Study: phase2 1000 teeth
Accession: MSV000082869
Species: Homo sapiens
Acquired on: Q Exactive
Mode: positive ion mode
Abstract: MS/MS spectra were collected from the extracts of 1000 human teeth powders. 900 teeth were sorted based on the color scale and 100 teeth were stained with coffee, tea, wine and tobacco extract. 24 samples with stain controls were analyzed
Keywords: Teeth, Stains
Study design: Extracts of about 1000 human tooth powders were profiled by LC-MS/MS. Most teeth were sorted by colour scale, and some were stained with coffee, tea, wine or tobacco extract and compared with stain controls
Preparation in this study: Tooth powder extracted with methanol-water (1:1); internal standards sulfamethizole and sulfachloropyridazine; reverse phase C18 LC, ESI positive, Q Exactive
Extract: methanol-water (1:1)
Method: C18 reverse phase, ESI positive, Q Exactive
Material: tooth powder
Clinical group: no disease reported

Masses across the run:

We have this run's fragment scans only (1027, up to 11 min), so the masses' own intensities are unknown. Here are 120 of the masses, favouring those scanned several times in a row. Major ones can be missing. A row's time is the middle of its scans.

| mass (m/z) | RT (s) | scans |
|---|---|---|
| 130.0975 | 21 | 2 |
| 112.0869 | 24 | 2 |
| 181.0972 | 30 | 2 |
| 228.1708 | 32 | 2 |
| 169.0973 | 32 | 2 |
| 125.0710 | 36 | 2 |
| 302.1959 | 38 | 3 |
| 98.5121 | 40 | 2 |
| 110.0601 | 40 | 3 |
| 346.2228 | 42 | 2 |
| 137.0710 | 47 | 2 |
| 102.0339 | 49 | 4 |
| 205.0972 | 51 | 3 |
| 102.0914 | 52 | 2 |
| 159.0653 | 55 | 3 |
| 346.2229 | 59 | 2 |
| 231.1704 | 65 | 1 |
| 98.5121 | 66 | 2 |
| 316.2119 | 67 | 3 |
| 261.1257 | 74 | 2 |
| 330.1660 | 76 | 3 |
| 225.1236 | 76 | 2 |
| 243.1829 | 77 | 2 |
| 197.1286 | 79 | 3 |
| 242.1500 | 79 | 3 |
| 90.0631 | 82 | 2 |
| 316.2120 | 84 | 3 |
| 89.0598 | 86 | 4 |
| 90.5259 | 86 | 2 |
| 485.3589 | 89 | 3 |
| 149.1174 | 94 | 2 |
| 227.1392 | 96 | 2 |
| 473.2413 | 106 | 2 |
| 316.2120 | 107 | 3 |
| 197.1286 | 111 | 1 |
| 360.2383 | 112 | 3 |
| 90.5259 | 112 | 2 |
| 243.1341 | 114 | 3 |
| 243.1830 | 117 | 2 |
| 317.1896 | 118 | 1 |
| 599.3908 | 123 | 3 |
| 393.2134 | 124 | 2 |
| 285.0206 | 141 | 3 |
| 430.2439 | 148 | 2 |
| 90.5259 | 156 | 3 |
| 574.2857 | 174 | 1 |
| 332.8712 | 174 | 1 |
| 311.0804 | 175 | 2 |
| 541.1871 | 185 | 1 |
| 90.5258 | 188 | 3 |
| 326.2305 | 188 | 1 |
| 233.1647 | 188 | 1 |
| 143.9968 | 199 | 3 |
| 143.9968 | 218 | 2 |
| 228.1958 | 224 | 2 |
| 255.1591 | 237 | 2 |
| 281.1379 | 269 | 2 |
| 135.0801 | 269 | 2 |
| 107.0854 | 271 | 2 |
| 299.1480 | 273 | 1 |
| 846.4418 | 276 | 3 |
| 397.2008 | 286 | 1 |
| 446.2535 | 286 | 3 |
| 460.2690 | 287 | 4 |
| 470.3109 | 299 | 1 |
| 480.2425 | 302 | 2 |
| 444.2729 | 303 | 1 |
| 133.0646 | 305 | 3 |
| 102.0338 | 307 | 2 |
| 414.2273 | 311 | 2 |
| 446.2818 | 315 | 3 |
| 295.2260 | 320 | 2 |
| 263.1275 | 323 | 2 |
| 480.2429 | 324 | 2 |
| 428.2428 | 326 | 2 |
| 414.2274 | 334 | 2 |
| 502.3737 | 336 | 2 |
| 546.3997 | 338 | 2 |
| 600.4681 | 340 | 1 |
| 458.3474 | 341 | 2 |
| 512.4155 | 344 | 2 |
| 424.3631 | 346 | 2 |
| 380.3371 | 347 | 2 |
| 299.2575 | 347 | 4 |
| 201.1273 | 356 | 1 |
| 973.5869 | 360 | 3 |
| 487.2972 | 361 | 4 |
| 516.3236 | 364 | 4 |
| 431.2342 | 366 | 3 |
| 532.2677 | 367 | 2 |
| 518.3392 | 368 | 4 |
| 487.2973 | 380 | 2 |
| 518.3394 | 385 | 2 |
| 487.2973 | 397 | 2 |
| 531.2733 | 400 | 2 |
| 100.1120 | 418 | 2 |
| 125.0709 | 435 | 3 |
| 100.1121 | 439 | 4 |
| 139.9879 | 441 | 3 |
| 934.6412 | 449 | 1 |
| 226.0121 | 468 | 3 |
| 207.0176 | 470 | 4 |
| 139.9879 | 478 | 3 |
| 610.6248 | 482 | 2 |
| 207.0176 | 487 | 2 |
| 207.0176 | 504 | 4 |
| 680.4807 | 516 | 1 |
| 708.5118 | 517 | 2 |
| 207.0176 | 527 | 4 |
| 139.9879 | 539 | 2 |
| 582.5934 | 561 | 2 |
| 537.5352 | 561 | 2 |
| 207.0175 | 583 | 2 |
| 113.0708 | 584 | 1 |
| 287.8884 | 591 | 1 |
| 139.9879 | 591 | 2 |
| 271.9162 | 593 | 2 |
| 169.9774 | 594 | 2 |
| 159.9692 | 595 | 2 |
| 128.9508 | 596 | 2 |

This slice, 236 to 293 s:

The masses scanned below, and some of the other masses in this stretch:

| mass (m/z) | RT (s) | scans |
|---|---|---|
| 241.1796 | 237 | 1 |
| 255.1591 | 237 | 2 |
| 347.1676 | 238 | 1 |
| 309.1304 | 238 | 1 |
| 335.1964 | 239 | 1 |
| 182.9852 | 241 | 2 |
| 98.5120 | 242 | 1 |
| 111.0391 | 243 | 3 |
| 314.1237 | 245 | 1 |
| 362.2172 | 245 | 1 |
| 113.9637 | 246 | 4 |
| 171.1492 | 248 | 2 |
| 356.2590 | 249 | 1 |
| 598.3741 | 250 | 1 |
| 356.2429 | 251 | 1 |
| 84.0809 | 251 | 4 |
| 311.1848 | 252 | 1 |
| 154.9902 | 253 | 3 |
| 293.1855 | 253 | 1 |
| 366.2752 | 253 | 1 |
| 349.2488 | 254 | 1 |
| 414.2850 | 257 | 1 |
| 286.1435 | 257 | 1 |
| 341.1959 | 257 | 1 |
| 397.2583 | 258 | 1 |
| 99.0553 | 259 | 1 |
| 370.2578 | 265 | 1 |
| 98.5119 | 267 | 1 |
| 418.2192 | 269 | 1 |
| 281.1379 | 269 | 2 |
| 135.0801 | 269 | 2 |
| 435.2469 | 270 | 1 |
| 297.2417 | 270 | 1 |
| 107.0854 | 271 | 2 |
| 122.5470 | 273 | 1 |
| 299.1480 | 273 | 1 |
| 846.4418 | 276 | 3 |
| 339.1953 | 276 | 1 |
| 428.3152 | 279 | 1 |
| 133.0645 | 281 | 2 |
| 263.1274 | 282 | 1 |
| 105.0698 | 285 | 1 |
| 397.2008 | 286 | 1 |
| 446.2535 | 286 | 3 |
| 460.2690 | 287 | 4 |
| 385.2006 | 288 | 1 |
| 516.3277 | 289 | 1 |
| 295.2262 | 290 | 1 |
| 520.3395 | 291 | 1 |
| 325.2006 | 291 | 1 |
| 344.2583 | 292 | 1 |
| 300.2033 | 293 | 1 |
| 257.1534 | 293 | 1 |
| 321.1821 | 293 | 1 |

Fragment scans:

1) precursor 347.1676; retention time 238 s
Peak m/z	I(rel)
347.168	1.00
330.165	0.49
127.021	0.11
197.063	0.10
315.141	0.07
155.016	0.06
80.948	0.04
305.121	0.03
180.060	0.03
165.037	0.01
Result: Neutral losses: CH4O to 315.141. Tentative formulas, best first: C20H27O3S+, score 0.40. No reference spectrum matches.

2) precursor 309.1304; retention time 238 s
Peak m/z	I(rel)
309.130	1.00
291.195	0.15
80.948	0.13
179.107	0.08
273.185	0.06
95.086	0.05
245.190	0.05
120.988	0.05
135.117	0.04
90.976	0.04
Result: Tentative composition C14H22NaO6+. This ion alone may not settle the call.

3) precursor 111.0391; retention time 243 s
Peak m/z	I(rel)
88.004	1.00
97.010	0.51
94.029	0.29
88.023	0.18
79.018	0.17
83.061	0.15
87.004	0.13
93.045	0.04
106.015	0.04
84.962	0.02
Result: No confident formula. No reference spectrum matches.

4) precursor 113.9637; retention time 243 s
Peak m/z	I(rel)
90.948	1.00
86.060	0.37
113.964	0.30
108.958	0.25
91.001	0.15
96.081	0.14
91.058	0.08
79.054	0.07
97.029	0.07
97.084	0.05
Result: No confident formula. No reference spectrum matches.

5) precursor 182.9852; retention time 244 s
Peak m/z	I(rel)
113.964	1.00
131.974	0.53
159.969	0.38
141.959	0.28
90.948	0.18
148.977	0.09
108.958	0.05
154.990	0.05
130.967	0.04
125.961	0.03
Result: Probably not a sample metabolite as such: iron adduct ion, FeC5H7N2O2+.

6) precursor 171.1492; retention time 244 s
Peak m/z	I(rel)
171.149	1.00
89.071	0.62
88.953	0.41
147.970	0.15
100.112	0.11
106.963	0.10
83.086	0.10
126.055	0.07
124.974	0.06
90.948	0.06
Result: C9H19N2O+; most likely C9H18N2O as [M+H]+. No structure assigned.
Peaks:
- 83.086 = C6H11+ loss of C3H8N2O
- 89.071 = C3H9N2O+ loss of C6H10
- 100.112 = C6H14N+ loss of C3H5NO
- 171.149 = C9H19N2O+ precursor

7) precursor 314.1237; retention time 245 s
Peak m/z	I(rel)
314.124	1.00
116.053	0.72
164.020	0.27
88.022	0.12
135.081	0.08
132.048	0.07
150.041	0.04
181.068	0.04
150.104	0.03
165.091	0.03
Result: Low-mass fragments fit 135.081 C9H11O+. Tentative formulas, best first: C15H24NO2S2+, score 0.22. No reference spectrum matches.

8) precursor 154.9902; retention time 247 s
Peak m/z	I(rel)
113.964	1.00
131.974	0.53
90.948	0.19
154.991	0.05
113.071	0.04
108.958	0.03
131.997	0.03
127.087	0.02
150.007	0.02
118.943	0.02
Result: Likely inorganic or metal-containing ion.

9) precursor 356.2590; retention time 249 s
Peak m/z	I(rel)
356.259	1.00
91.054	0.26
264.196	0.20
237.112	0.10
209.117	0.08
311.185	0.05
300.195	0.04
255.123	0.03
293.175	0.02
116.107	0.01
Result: Tentative composition C23H34NO2+. This scan alone may not settle the call.
Peaks:
- 91.054 = C7H7+
- 116.107 = C6H14NO+
- 264.196 = C16H26NO2+ loss of C7H8
- 300.195 = C19H26NO2+ loss of C4H8
- 356.259 = C23H34NO2+ precursor

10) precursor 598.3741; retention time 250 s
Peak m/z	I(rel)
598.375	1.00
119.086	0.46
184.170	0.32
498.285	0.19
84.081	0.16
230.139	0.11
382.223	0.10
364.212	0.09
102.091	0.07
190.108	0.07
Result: Tentative formulas, best first: C35H52NO7+, score 0.73. Assuming C35H52NO7+: peaks explained: 498.285 C29H40NO6+, 382.223 C20H32NO6+, 364.212 C20H30NO5+, 230.139 C11H20NO4+, 190.108 C8H16NO4+, 184.170 C11H22NO+, 119.086 C9H11+. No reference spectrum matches.

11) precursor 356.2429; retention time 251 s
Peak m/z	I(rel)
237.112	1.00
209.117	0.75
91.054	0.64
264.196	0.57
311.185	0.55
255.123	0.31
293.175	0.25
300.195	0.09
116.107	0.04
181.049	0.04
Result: Tentative composition C19H34NO5+.
Peaks:
- 91.054 = C7H7+
- 209.117 = C12H17O3+
- 255.123 = C13H19O5+
- 264.196 = C16H26NO2+ loss of C3H8O3
- 293.175 = C17H25O4+
- 311.185 = C17H27O5+ loss of C2H7N

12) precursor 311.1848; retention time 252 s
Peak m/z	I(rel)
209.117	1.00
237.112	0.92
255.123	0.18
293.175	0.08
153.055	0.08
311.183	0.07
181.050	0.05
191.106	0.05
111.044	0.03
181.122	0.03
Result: Tentative composition C17H27O5+.
Peaks:
- 153.055 = C8H9O3+
- 181.050 = C9H9O4+
- 191.106 = C12H15O2+
- 209.117 = C12H17O3+
- 237.112 = C13H17O4+ loss of C4H10O
- 255.123 = C13H19O5+ loss of C4H8
- 293.175 = C17H25O4+ loss of H2O
- 311.183 = C17H27O5+ precursor

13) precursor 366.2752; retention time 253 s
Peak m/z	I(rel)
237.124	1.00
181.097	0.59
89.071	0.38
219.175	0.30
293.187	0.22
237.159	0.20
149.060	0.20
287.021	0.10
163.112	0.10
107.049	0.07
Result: Likely CCC(=O)NNC(=O)CCc1cc(C(C)(C)C)c(O)c(C(C)(C)C)c1 (C20H32N2O3, [M+NH4]+).
Peaks:
- 89.071 = C3H9N2O+
- 107.049 = C7H7O+ hydroxybenzyl
- 149.060 = C9H9O2+
- 163.112 = C11H15O+
- 181.097 = C9H13N2O2+
- 219.175 = C15H23O+ from *Cc1cc(C(C)(C)C)c(O)c(C(C)(C)C)c1
- 237.124 = C12H17N2O3+
- 237.159 = C13H21N2O2+
- 293.187 = C16H25N2O3+ from *c1cc(CCC(=O)NNC(=O)CC)cc(C(C)(C)C)c1O
Ranked candidates for C20H32N2O3 [M+NH4]+:
- CCC(=O)NNC(=O)CCc1cc(C(C)(C)C)c(O)c(C(C)(C)C)c1 (0.75)
- other (0.25)

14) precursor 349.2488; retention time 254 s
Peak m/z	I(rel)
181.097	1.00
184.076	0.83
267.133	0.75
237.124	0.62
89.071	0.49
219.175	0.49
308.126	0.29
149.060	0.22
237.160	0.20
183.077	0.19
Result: Low-mass fragments fit 89.071 C3H9N2O+. No confident formula. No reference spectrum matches.

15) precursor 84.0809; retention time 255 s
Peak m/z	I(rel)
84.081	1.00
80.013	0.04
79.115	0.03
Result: Tentative composition C5H10N+. This scan alone may not settle the call.

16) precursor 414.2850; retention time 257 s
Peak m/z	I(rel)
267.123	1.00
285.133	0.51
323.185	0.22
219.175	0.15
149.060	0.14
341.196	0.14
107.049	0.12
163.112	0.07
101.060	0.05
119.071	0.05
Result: Composition C22H40NO6+; not identified further. Much of the strong signal is not assigned to this ion.

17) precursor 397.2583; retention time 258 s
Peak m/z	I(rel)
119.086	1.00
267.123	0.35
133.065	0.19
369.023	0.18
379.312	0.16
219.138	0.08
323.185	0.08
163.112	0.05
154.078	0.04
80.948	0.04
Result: [M+H]+ of C22H36O6; best candidate, uncertain: CC(C)(C)c1cc(CCC(=O)OCC(CO)(CO)CO)cc(C(C)(C)C)c1O.
Peaks:
- 119.086 = C9H11+
- 133.065 = C9H9O+
- 163.112 = C11H15O+
- 219.138 = C14H19O2+
- 267.123 = C14H19O5+
- 323.185 = C18H27O5+ loss of C4H10O
Ranked candidates for C22H36O6 [M+H]+:
- CC(C)(C)c1cc(CCC(=O)OCC(CO)(CO)CO)cc(C(C)(C)C)c1O (0.63)
- CC(C)(C)c1cc(CCC(=O)C(O)C(CO)(CO)CO)cc(C(C)(C)C)c1O (0.03)
- other (0.34)

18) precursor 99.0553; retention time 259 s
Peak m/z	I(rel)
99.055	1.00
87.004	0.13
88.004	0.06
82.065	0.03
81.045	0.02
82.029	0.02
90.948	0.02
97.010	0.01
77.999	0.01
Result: C4H7N2O+; most likely C4H6N2O as [M+H]+. No structure assigned.

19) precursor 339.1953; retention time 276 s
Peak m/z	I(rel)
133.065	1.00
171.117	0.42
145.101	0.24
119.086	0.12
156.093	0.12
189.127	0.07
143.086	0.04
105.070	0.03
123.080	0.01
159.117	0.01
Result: Composition C22H27O3+; not identified further. Likely class: Benzene and substituted derivatives.
Peaks:
- 119.086 = C9H11+
- 133.065 = C9H9O+
- 145.101 = C11H13+
- 156.093 = C12H12+•
- 171.117 = C13H15+
- 189.127 = C13H17O+

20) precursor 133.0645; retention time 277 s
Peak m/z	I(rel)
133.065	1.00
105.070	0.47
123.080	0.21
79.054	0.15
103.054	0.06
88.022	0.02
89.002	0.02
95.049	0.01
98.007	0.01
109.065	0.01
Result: Composition C9H9O+; not identified further. Likely class: Benzene and substituted derivatives.
Peaks:
- 79.054 = C6H7+ loss of C3H2O
- 103.054 = C8H7+ loss of CH2O
- 105.070 = C8H9+ loss of CO
- 133.065 = C9H9O+ precursor

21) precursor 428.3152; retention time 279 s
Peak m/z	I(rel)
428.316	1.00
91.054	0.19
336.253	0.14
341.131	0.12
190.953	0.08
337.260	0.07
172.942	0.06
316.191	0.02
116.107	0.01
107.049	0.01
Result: Composition C27H42NO3+; not identified further. Likely class: Benzene and substituted derivatives.
Peaks:
- 91.054 = C7H7+
- 107.049 = C7H7O+
- 116.107 = C6H14NO+
- 316.191 = C19H26NO3+
- 336.253 = C20H34NO3+ loss of C7H8
- 337.260 = C20H35NO3+•
- 428.316 = C27H42NO3+ precursor
Ranked candidates for C27H42NO3 [M]+:
- CC(C)(C)CC(C)(C)c1ccc(OCC[N+](CCO)(CCO)Cc2ccccc2)cc1 (in silico) (0.17)
- CCCCCCCCOc1ccc(OCCOCC[N+](C)(C)Cc2ccccc2)cc1 (in silico) (0.03)
- other (0.80)

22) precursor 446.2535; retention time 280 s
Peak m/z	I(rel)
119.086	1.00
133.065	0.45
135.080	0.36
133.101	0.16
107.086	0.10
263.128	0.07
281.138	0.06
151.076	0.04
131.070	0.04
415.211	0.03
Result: C25H36NO6+; most likely C25H32O6 as [M+NH4]+. No structure assigned.
Peaks:
- 107.086 = C8H11+
- 119.086 = C9H11+
- 133.065 = C9H9O+
- 133.101 = C10H13+
- 135.080 = C9H11O+
- 151.076 = C9H11O2+
- 263.128 = C15H19O4+
- 281.138 = C15H21O5+
Ranked candidates for C25H32O6 [M+NH4]+:
- Cc1ccc(C2OC3COC(c4ccc(C(C)C)cc4)OC3C(C(O)CO)O2)cc1C (0.19)
- Cc1ccc(C2OCC3OC(c4ccc(C(C)C)cc4)OC(C(O)CO)C3O2)cc1C (0.10)
- Cc1ccc(C2OC(C(O)CO)C3OC(c4ccc(C)c(C)c4)OC(C)C3O2)cc1C (0.05)
- other (0.66)

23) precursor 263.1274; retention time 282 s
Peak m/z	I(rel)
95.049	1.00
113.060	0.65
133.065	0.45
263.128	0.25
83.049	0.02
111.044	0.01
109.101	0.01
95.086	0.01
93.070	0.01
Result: Composition C15H19O4+; not identified further.
Peaks:
- 95.049 = C6H7O+
- 113.060 = C6H9O2+
- 133.065 = C9H9O+
- 263.128 = C15H19O4+ precursor

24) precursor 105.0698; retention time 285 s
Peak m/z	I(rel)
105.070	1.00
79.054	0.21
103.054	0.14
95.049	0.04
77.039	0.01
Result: Composition C8H9+; not identified further.
Peaks:
- 79.054 = C6H7+ loss of C2H2
- 105.070 = C8H9+ precursor

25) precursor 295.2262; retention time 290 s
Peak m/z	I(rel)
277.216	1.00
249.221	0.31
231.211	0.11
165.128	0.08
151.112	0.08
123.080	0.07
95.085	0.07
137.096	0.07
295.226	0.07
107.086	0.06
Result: C18H31O3+; most likely C18H30O3 as [M+H]+. No structure assigned.
Peaks:
- 95.085 = C7H11+
- 107.086 = C8H11+
- 123.080 = C8H11O+
- 137.096 = C9H13O+
- 151.112 = C10H15O+
- 165.128 = C11H17O+
- 231.211 = C17H27+ loss of CH2O2 + H2O
- 249.221 = C17H29O+ loss of CH2O2
- 277.216 = C18H29O2+ loss of H2O
- 295.226 = C18H31O3+ precursor
Ranked candidates for C18H30O3 [M+H]+:
- 13-(3-oxocyclopenten-1-yl)tridecanoic acid, O=C(O)CCCCCCCCCCCCC1=CC(=O)CC1 (0.08)
- CCCCCC1=C(CCCCCCCC(=O)O)CCC1=O (in silico) (0.04)
- 8-((1R,5S)-2-oxo-5-pentylcyclopent-3-en-1-yl)octanoic acid, CCCCCC1C=CC(=O)C1CCCCCCCC(=O)O (0.04)
- other (0.84)

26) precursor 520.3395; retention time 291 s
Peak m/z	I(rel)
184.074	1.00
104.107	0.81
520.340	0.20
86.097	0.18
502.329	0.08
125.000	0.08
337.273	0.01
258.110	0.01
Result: Fragments are those of a lysophosphatidylcholine. Mass fits LPC 18:2, C26H50NO7P, as [M+H]+. Double-bond position and branching are not determined.
Peaks:
- 86.097 = C5H12N+
- 104.107 = C5H14NO+
- 125.000 = C2H6O4P+
- 184.074 = C5H15NO4P+
- 502.329 = C26H49NO6P+ loss of H2O
- 520.340 = C26H51NO7P+ precursor

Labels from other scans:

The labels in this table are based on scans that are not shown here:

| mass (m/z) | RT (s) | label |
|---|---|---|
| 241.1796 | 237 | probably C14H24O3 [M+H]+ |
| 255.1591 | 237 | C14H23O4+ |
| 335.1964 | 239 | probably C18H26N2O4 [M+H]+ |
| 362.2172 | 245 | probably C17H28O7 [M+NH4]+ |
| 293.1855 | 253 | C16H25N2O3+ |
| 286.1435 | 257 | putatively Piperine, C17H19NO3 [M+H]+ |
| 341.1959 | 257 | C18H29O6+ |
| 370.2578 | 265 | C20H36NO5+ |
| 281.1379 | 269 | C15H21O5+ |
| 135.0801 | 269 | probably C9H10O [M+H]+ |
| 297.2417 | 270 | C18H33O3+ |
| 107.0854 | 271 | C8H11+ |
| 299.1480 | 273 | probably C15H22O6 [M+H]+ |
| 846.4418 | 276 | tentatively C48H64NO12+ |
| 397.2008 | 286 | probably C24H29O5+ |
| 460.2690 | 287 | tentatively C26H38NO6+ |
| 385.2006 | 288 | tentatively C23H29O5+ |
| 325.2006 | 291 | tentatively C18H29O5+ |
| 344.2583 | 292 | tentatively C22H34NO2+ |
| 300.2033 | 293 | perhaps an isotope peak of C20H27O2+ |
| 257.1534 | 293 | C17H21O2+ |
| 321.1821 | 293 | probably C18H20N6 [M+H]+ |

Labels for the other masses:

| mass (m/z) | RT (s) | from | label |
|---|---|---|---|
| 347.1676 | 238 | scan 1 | unknown |
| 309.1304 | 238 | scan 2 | tentatively C14H22NaO6+ |
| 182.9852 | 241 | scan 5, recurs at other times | probably an iron adduct ion (perhaps background, or a peak's tail) |
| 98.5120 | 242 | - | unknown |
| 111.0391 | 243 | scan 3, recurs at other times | unknown (perhaps background, or a peak's tail) |
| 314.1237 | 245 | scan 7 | unknown |
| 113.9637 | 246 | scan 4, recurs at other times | unknown (perhaps background, or a peak's tail) |
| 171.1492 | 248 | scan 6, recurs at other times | probably C9H18N2O [M+H]+ (perhaps background, or a peak's tail) |
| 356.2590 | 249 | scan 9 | tentatively C23H34NO2+ |
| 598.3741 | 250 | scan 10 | unknown |
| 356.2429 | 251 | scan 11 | tentatively C19H34NO5+ |
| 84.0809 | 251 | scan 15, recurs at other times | tentatively C5H10N+ (perhaps background, or a peak's tail) |
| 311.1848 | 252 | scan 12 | tentatively C17H27O5+ |
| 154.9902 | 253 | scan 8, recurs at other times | probably an inorganic or metal-containing ion (perhaps background, or a peak's tail) |
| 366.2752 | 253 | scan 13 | likely CCC(=O)NNC(=O)CCc1cc(C(C)(C)C)c(O)c(C(C)(C)C)c1, C20H32N2O3 [M+NH4]+ |
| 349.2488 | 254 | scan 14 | unknown |
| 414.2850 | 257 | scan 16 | probably C22H40NO6+ (the spectrum may be mixed) |
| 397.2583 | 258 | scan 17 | tentatively CC(C)(C)c1cc(CCC(=O)OCC(CO)(CO)CO)cc(C(C)(C)C)c1O, C22H36O6 [M+H]+, usually a lab contaminant |
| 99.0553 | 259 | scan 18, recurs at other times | probably C4H6N2O [M+H]+ (perhaps background, or a peak's tail) |
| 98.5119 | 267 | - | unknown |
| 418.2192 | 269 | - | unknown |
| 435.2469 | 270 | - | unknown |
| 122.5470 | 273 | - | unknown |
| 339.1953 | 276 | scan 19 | C22H27O3+ |
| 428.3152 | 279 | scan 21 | C27H42NO3+ |
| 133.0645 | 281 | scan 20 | C9H9O+ |
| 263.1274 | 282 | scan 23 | C15H19O4+ |
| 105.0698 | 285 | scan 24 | C8H9+ |
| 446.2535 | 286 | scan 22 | probably C25H32O6 [M+NH4]+ |
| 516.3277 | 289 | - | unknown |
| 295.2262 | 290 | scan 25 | probably C18H30O3 [M+H]+ |
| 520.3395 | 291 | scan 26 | LPC 18:2, C26H50NO7P [M+H]+ |